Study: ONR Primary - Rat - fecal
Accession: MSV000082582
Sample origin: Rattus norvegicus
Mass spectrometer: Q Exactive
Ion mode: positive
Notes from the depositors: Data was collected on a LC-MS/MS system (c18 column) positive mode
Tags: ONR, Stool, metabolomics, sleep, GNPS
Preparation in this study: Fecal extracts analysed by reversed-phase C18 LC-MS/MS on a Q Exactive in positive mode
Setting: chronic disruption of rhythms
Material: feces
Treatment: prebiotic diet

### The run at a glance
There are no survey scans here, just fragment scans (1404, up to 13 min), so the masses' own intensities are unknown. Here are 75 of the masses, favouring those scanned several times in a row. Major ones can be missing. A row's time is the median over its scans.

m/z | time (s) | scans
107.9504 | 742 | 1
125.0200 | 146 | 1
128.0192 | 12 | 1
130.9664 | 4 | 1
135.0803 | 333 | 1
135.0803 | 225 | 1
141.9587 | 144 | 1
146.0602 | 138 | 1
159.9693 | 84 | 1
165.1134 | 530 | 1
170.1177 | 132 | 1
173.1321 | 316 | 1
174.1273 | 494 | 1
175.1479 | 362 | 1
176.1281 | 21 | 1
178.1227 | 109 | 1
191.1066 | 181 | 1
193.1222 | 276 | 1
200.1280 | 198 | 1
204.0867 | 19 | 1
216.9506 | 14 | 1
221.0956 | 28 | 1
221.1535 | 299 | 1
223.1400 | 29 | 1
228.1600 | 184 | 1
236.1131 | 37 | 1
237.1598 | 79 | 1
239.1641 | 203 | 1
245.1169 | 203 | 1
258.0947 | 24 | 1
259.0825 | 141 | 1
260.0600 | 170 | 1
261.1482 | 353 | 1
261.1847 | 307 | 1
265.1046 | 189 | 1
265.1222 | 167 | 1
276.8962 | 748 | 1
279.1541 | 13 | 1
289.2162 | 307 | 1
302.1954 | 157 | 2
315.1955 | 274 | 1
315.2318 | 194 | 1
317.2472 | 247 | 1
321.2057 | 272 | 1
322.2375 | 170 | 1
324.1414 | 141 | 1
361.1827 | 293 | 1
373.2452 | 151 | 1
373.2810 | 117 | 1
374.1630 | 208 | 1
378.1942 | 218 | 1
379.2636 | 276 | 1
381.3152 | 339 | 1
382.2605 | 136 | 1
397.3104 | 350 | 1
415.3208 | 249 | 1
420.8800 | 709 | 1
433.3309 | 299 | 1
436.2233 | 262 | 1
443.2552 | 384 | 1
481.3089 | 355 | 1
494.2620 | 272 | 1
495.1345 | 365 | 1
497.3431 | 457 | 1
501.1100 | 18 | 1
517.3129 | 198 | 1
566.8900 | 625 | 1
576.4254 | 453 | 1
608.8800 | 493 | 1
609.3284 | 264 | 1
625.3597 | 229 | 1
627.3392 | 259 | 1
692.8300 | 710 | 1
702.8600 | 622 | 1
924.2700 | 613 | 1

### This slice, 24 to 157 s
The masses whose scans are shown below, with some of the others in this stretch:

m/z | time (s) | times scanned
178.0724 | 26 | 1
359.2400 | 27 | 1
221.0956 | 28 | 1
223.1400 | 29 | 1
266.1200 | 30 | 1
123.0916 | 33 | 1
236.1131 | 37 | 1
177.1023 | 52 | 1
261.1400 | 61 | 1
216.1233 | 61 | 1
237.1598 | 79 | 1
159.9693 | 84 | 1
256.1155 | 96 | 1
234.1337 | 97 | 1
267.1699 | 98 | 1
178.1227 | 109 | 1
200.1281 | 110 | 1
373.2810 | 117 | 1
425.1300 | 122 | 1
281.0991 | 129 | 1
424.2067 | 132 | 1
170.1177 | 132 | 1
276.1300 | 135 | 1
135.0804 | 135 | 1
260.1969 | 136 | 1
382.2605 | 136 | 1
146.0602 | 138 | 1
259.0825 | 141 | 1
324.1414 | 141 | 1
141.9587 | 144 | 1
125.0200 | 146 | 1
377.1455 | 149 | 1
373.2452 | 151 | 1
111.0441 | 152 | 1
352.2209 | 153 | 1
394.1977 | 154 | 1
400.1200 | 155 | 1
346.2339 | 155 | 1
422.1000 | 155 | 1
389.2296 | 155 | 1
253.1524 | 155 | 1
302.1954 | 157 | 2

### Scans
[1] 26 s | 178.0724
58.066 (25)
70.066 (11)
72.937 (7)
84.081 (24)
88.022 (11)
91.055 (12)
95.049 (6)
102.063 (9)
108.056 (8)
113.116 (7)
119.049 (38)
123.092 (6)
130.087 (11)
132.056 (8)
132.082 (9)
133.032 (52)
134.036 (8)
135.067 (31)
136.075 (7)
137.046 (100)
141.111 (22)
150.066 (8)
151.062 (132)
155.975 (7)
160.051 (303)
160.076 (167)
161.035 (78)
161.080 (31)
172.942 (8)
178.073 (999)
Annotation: Ion formula C7H8N5O+; adduct and structure open. This ion alone may not settle the call.

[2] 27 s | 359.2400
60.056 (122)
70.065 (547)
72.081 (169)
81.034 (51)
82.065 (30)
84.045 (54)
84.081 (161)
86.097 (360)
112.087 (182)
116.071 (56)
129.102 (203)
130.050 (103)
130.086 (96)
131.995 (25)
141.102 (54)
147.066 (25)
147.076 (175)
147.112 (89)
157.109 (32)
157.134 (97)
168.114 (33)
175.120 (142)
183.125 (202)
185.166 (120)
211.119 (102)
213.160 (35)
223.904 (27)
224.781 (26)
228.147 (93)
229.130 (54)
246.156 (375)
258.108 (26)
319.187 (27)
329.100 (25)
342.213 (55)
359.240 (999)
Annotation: Tentatively Arg-Ala-Ile, CCC(C)C(NC(=O)C(C)NC(=O)C(N)CCCN=C(N)N)C(=O)O or a related isomer (C15H30N6O4, [M+H]+). Likely class: Polypeptides.
Chance of each structure for C15H30N6O4 [M+H]+:
Arg-Ala-Ile, CCC(C)C(NC(=O)C(C)NC(=O)C(N)CCCN=C(N)N)C(=O)O: 0.27
Arg-Ala-Leu, CC(C)CC(NC(=O)C(C)NC(=O)C(N)CCCN=C(N)N)C(=O)O: 0.04
none of these: 0.69
Peaks:
m/z 70.065 C4H8N+
m/z 72.081 C4H10N+
m/z 81.034 C5H5O+
m/z 82.065 C5H8N+
m/z 84.045 C4H6NO+
m/z 84.081 C5H10N+
m/z 86.097 C5H12N+
m/z 112.087 C5H10N3+
m/z 116.071 C5H10NO2+
m/z 129.102 C6H13N2O+
m/z 130.050 C5H8NO3+
m/z 130.086 C6H12NO2+
m/z 141.102 C7H13N2O+
m/z 147.076 C5H11N2O3+
m/z 147.112 C6H15N2O2+
m/z 157.109 C6H13N4O+
m/z 157.134 C8H17N2O+
m/z 168.114 C8H14N3O+
m/z 175.120 C6H15N4O2+
m/z 183.125 C8H15N4O+
m/z 185.166 C10H21N2O+
m/z 211.119 C9H15N4O2+
m/z 213.160 C11H21N2O2+
m/z 228.147 C9H18N5O2+
m/z 229.130 C9H17N4O3+
m/z 246.156 C9H20N5O3+
m/z 342.213 C15H28N5O4+ (NH3 lost)
m/z 359.240 precursor

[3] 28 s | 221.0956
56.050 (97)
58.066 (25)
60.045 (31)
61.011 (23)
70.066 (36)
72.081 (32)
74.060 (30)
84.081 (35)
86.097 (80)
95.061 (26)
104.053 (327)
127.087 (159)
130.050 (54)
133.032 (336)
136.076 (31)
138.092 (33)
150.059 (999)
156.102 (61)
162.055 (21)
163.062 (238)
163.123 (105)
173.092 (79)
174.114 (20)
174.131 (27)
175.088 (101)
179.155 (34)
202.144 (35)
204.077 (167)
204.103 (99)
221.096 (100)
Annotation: Tentatively Alanyl-methionine, CSCCC(NC(=O)C(C)N)C(=O)O or a related isomer (C8H16N2O3S, [M+H]+). Likely class: Carboxylic acids and derivatives.
Peaks:
m/z 56.050 C3H6N+
m/z 86.097 C5H12N+
m/z 104.053 C4H10NS+
m/z 127.087 C6H11N2O+ (C2H6O2S lost)
m/z 130.050 C5H8NO3+ (C3H9NS lost)
m/z 133.032 C5H9O2S+ (C3H8N2O lost)
m/z 150.059 C5H12NO2S+ (C3H5NO lost)
m/z 156.102 C8H14NO2+ (H3NOS lost)
m/z 173.092 C7H13N2O3+ (CH4S lost)
m/z 221.096 precursor

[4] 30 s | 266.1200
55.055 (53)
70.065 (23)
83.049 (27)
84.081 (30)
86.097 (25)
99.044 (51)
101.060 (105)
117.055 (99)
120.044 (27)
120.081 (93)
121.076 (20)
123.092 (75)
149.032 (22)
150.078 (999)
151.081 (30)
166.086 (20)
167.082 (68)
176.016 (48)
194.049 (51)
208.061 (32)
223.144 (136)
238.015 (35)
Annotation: Fragments with one fitting formula: 150.078 C6H8N5+, 120.081 C8H10N+, 101.060 C5H9O2+, 99.044 C5H7O2+, 55.055 C4H7+.

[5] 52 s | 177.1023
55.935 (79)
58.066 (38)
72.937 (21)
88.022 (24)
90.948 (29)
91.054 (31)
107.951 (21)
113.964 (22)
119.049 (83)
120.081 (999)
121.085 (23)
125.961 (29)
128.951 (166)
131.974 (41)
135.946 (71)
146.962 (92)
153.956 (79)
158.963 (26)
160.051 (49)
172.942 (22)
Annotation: C10H13N2O+; most likely C10H12N2O as [M+H]+. No structure assigned.
Peaks:
m/z 119.049 C8H7O+ (C2H6N2 lost)
m/z 120.081 C8H10N+ (C2H3NO lost)

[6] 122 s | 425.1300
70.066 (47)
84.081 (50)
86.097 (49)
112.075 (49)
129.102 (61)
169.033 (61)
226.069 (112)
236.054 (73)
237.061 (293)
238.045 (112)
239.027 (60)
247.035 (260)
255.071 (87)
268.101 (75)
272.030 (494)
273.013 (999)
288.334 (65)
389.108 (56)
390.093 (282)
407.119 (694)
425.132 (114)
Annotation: Mass differences fit H2O to 407.119, H2O + NH3 to 390.093. Fragments with one fitting formula: 129.102 C6H13N2O+.

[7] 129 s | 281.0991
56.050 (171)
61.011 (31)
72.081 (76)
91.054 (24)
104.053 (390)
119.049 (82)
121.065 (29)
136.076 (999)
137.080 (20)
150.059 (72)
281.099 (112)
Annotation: Likely H-met-met-oh, CSCCC(N)C(=O)NC(CCSC)C(=O)O or a close isomer (C10H20N2O3S2, [M+H]+). Likely class: Carboxylic acids and derivatives.
Peaks:
m/z 56.050 C3H6N+
m/z 72.081 C4H10N+
m/z 104.053 C4H10NS+
m/z 119.049 C8H7O+
m/z 136.076 C8H10NO+
m/z 150.059 C5H12NO2S+
m/z 281.099 precursor

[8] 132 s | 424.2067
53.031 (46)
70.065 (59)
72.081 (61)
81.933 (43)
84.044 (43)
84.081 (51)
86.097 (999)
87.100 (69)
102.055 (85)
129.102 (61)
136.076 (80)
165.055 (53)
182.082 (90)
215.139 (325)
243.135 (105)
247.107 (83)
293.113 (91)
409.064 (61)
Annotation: Tentatively Glu-Leu-Tyr, CC(C)CC(NC(=O)C(N)CCC(=O)O)C(=O)NC(Cc1ccc(O)cc1)C(=O)O or a related isomer (C20H29N3O7, [M+H]+).
Chance of each structure for C20H29N3O7 [M+H]+:
Glu-Leu-Tyr, CC(C)CC(NC(=O)C(N)CCC(=O)O)C(=O)NC(Cc1ccc(O)cc1)C(=O)O: 0.07
Leu-Glu-Tyr, CC(C)CC(N)C(=O)NC(CCC(=O)O)C(=O)NC(Cc1ccc(O)cc1)C(=O)O: 0.05
Glu-Ile-Tyr, CCC(C)C(NC(=O)C(N)CCC(=O)O)C(=O)NC(Cc1ccc(O)cc1)C(=O)O: 0.04
Ile-Glu-Tyr, CCC(C)C(N)C(=O)NC(CCC(=O)O)C(=O)NC(Cc1ccc(O)cc1)C(=O)O: 0.03
none of these: 0.81
Peaks:
m/z 70.065 C4H8N+
m/z 72.081 C4H10N+
m/z 84.044 C4H6NO+
m/z 84.081 C5H10N+
m/z 86.097 C5H12N+
m/z 102.055 C4H8NO2+
m/z 129.102 C6H13N2O+
m/z 136.076 C8H10NO+
m/z 165.055 C9H9O3+
m/z 182.082 C9H12NO3+
m/z 215.139 C10H19N2O3+
m/z 243.135 C11H19N2O4+
m/z 247.107 C13H15N2O3+
m/z 293.113 C14H17N2O5+

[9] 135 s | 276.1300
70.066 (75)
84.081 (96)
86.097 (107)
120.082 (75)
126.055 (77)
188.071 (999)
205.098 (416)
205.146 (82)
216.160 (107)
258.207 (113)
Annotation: Fragments with one fitting formula: 84.081 C5H10N+, 70.066 C4H8N+.

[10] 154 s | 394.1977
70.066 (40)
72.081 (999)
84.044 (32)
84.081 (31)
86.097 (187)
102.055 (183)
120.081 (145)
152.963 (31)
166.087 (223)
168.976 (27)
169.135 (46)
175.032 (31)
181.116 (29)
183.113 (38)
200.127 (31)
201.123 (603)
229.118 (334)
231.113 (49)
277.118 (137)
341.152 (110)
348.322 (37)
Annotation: Tentatively Val-Glu-Phe, CC(C)C(N)C(=O)NC(CCC(=O)O)C(=O)NC(Cc1ccccc1)C(=O)O or a related isomer (C19H27N3O6, [M+H]+). Likely class: Carboxylic acids and derivatives.
Peaks:
m/z 72.081 C4H10N+
m/z 86.097 C5H12N+
m/z 102.055 C4H8NO2+
m/z 120.081 C8H10N+
m/z 166.087 C9H12NO2+
m/z 169.135 C9H17N2O+
m/z 201.123 C9H17N2O3+
m/z 229.118 C10H17N2O4+
m/z 231.113 C13H15N2O2+
m/z 277.118 C14H17N2O4+

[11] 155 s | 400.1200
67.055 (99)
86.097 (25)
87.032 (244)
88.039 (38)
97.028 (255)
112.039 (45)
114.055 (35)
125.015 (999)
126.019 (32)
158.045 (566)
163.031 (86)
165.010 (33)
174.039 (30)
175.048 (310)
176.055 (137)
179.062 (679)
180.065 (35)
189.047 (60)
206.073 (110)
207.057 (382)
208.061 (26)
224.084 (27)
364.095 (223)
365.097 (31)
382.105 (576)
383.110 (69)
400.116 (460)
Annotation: Fragments with one fitting formula: 97.028 C5H5O2+, 67.055 C5H7+.

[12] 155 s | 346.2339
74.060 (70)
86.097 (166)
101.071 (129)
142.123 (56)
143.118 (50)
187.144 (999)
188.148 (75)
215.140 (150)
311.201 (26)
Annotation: C16H32N3O5+; most likely C16H31N3O5 as [M+H]+. No structure assigned. Likely class: Polypeptides.
Chance of each structure for C16H31N3O5 [M+H]+:
Thr-Ile-Ile, CCC(C)C(NC(=O)C(NC(=O)C(N)C(C)O)C(C)CC)C(=O)O: 0.13
Thr-Ile-Leu, CCC(C)C(NC(=O)C(N)C(C)O)C(=O)NC(CC(C)C)C(=O)O: 0.07
Thr-Leu-Ile, CCC(C)C(NC(=O)C(CC(C)C)NC(=O)C(N)C(C)O)C(=O)O: 0.05
none of these: 0.75
Peaks:
m/z 74.060 C3H8NO+
m/z 86.097 C5H12N+
m/z 101.071 C4H9N2O+
m/z 142.123 C8H16NO+
m/z 143.118 C7H15N2O+
m/z 187.144 C9H19N2O2+
m/z 215.140 C10H19N2O3+

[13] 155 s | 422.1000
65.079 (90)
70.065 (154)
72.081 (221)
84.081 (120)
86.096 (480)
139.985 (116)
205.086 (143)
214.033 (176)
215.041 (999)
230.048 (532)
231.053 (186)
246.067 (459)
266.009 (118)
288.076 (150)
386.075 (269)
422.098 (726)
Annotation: Fragments with one fitting formula: 86.096 C5H12N+, 84.081 C5H10N+, 72.081 C4H10N+, 70.065 C4H8N+. Possible markers: 86.096 (leucine or isoleucine immonium), 70.065 (proline immonium).

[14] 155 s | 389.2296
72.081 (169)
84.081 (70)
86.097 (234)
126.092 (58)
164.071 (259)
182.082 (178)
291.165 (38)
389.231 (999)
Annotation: Fragments with one fitting formula: 126.092 C7H12NO+, 86.097 C5H12N+, 84.081 C5H10N+, 72.081 C4H10N+. Possible markers: 86.097 (leucine or isoleucine immonium), 84.081 (lysine or pipecolate immonium).

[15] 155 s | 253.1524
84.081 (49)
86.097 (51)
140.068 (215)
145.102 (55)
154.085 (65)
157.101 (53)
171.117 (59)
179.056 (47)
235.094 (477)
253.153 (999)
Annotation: Ion formula C11H22N2NaO3+; adduct and structure open. This ion alone may not settle the call.

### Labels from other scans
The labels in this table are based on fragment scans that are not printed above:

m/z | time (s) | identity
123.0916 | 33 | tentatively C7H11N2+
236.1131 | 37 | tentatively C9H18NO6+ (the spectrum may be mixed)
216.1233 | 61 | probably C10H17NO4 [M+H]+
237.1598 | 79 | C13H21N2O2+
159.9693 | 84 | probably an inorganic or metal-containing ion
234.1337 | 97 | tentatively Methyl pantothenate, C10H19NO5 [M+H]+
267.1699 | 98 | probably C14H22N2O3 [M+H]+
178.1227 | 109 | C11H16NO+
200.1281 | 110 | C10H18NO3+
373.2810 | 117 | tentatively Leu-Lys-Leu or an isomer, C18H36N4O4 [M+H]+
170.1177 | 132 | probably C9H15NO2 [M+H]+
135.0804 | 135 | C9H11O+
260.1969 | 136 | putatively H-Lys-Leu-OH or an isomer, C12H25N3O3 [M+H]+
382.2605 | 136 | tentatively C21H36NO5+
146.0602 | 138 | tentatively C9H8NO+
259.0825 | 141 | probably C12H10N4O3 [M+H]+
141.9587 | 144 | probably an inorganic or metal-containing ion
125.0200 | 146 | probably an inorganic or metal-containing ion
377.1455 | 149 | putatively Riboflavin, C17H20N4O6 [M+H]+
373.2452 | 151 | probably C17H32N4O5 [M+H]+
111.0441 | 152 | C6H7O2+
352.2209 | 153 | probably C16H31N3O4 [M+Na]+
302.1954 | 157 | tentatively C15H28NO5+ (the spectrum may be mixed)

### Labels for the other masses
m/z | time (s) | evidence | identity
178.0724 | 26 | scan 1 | probably C7H8N5O+
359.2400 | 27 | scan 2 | tentatively Arg-Ala-Ile or an isomer, C15H30N6O4 [M+H]+
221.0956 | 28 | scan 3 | tentatively Alanyl-methionine or an isomer, C8H16N2O3S [M+H]+
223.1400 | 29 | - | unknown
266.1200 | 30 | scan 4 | unknown
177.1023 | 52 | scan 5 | probably C10H12N2O [M+H]+
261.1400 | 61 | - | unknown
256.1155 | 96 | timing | probably [M+Na]+ of the molecule that gives 234.1337 (tentatively Methyl pantothenate)
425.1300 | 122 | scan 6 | unknown
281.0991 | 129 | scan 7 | likely H-met-met-oh or an isomer, C10H20N2O3S2 [M+H]+
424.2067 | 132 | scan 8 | tentatively Glu-Leu-Tyr or an isomer, C20H29N3O7 [M+H]+
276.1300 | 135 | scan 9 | unknown
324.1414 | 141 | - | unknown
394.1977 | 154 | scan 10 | tentatively Val-Glu-Phe or an isomer, C19H27N3O6 [M+H]+
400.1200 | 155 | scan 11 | unknown
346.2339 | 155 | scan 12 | probably C16H31N3O5 [M+H]+
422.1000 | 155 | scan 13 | unknown
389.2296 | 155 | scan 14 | unknown
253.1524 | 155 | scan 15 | probably C11H22N2NaO3+

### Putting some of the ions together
- At 97 s, 2 masses probably come from one molecule, tentatively Methyl pantothenate (C10H19NO5): 234.1337 [M+H]+ and 256.1155 [M+Na]+.